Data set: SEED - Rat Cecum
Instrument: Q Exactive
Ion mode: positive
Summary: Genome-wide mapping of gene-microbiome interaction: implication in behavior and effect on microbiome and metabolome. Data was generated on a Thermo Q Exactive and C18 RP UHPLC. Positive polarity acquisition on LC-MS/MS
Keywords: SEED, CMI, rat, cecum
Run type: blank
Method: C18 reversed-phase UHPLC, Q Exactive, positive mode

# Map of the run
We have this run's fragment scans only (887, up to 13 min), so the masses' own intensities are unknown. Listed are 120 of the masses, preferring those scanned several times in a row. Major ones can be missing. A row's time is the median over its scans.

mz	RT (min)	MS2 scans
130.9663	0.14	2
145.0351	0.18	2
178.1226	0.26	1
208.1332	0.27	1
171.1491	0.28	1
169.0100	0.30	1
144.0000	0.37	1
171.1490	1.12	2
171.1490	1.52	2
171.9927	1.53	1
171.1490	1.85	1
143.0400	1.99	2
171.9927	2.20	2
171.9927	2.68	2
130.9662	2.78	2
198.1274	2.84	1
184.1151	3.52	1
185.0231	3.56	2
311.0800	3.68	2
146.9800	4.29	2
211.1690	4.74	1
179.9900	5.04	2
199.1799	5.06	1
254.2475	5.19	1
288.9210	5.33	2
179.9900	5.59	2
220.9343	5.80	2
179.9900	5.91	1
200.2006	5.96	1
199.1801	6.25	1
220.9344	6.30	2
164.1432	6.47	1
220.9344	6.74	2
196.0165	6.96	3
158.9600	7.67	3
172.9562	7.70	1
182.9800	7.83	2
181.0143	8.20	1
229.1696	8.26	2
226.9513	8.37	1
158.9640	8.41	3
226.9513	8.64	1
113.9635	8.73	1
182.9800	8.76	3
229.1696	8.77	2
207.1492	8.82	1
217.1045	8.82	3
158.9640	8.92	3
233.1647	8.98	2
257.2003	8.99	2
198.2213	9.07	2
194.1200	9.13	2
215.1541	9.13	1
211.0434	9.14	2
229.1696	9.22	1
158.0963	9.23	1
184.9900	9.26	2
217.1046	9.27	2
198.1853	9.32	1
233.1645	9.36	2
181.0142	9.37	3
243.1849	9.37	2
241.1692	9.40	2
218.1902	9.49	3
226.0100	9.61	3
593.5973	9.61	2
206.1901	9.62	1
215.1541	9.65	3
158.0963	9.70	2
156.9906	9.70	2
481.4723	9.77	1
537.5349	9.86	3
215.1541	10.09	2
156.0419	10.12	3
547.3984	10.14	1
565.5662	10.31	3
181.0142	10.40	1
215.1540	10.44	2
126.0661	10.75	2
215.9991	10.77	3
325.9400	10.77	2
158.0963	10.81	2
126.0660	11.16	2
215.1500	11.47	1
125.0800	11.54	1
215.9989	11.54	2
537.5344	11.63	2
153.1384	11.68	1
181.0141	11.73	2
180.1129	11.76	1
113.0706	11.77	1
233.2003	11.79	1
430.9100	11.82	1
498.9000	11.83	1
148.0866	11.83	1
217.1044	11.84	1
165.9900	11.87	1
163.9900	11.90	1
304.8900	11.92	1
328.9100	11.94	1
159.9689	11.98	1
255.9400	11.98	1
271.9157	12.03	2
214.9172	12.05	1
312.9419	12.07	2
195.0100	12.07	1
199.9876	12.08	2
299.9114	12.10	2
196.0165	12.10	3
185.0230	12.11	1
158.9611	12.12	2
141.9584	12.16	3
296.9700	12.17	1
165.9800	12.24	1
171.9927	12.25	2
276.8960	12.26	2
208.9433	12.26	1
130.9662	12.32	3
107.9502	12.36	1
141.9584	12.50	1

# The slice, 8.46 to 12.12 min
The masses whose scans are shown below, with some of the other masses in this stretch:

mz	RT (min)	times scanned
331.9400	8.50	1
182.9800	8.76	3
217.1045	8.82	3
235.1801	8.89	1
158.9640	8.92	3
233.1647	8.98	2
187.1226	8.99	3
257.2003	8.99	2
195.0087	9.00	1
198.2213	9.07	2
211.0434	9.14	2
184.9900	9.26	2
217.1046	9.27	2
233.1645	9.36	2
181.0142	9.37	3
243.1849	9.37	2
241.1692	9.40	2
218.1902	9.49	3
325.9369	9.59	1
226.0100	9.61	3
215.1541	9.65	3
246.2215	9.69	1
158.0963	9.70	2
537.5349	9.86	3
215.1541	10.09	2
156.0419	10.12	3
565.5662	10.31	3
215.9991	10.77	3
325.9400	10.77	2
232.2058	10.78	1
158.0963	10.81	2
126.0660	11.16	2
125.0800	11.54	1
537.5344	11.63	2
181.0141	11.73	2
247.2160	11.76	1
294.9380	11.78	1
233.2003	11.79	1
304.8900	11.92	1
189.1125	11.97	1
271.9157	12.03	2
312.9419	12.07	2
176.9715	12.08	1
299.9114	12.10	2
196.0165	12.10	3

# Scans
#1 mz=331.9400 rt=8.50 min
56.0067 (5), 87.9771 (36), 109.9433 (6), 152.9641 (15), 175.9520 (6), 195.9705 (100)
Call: Reads as inorganic or metal-containing ion. Estimated probability 0.80.

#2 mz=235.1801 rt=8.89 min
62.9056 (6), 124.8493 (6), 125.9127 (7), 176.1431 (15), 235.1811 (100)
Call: Likely formula C14H22N2O ([M+H]+, ion C14H23N2O+).

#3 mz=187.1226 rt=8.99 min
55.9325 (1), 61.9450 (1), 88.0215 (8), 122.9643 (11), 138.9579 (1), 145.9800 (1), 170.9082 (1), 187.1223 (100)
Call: Ion formula probably C12H15N2+. This ion alone may not settle the call.

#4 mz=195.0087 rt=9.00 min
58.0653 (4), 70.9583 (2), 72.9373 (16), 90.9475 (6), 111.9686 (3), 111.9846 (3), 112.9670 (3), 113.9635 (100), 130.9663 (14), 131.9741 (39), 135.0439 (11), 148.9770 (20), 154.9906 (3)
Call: Reads as inorganic or metal-containing ion. Estimated probability 0.80.

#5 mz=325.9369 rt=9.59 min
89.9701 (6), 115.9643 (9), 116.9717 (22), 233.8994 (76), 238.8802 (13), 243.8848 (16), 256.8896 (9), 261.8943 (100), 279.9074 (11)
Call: Reads as inorganic or metal-containing ion. Estimated probability 0.80.

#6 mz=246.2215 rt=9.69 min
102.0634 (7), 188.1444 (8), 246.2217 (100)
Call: The ion is C17H28N+. This scan alone may not settle the call.

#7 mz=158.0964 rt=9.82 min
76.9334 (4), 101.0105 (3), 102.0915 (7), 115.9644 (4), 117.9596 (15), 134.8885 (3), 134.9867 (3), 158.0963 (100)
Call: Reads as inorganic or metal-containing ion. This scan alone may not settle the call. Estimated probability 0.78.

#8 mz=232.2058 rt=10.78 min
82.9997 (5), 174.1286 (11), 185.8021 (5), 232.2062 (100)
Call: Likely formula C16H25N ([M+H]+, ion C16H26N+). This scan alone may not settle the call. Estimated probability 0.80.
Peak assignments:
- 174.1286: C12H16N+ (C4H10 lost)
- 232.2062: C16H26N+ (precursor)

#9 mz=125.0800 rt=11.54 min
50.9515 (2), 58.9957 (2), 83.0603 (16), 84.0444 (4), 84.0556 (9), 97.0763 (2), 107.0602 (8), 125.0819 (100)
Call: No confident match or formula.

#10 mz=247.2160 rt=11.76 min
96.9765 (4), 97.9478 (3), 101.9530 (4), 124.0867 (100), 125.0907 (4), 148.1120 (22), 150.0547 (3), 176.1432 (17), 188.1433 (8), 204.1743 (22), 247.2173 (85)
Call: No annotation.

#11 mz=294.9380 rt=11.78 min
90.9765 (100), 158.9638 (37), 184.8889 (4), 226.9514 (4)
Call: Reads as salt cluster ion. Estimated probability 0.80.

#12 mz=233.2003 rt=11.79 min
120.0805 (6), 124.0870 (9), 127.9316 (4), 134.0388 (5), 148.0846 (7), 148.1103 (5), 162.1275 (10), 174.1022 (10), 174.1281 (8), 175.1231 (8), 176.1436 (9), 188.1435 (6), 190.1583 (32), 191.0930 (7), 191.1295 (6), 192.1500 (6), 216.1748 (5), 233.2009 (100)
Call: Likely formula C15H24N2 ([M+H]+, ion C15H25N2+). This scan alone may not settle the call. Estimated probability 0.79.
Peak assignments:
- 120.0805: C8H10N+
- 162.1275: C11H16N+ (C4H9N lost)
- 174.1281: C12H16N+ (C3H9N lost)
- 175.1231: C11H15N2+ (C4H10 lost)
- 176.1436: C12H18N+ (C3H7N lost)
- 188.1435: C13H18N+ (C2H7N lost)
- 190.1583: C13H20N+ (C2H5N lost)
- 216.1748: C15H22N+ (NH3 lost)
- 233.2009: C15H25N2+ (precursor)

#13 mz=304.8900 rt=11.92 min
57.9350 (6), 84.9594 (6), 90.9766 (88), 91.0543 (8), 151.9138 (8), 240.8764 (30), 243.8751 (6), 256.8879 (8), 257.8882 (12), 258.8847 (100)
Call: Reads as inorganic or metal-containing ion. Estimated probability 0.80.

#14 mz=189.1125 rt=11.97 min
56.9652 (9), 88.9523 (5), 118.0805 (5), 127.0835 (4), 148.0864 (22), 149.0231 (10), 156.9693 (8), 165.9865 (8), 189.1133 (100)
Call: Ion formula probably C10H13N4+. This scan alone may not settle the call.

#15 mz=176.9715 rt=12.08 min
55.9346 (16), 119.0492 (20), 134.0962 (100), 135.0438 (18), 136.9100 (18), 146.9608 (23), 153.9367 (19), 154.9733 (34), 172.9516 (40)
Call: Reads as inorganic or metal-containing ion. Estimated probability 0.80.

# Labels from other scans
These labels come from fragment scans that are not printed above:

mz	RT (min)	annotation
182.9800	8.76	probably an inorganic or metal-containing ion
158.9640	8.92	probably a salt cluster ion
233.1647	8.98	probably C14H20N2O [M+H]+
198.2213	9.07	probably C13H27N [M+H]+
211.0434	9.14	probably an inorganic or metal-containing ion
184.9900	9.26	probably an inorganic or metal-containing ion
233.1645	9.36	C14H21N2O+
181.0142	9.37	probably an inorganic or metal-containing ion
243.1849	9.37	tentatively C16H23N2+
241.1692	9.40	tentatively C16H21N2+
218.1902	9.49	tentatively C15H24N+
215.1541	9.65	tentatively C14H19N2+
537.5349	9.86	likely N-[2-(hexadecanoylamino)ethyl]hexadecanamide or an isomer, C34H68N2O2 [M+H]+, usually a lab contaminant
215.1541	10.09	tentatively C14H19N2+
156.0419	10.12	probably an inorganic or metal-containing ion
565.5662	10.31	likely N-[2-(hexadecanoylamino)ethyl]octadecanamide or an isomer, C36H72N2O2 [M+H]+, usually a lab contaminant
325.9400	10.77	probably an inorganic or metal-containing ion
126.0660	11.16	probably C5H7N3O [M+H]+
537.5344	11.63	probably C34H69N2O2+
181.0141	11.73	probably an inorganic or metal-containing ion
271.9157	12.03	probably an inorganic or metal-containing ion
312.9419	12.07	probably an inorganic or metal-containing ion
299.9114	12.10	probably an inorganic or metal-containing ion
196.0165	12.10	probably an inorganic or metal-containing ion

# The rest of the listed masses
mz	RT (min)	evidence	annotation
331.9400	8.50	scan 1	probably an inorganic or metal-containing ion
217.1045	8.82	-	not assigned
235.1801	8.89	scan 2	probably C14H22N2O [M+H]+
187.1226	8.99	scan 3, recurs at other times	tentatively C12H15N2+ (perhaps background, or a peak's tail)
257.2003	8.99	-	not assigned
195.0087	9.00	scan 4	probably an inorganic or metal-containing ion
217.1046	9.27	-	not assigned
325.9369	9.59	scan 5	probably an inorganic or metal-containing ion
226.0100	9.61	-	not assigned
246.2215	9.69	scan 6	probably C17H28N+
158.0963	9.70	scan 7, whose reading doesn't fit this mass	not assigned
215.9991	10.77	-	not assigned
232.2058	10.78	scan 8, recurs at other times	probably C16H25N [M+H]+ (perhaps background, or a peak's tail)
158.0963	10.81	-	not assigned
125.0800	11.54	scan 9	not assigned
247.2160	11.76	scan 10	not assigned
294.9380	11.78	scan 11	probably a salt cluster ion
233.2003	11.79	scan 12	probably C15H24N2 [M+H]+
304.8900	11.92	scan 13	probably an inorganic or metal-containing ion
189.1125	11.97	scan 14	tentatively C10H13N4+
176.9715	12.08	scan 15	probably an inorganic or metal-containing ion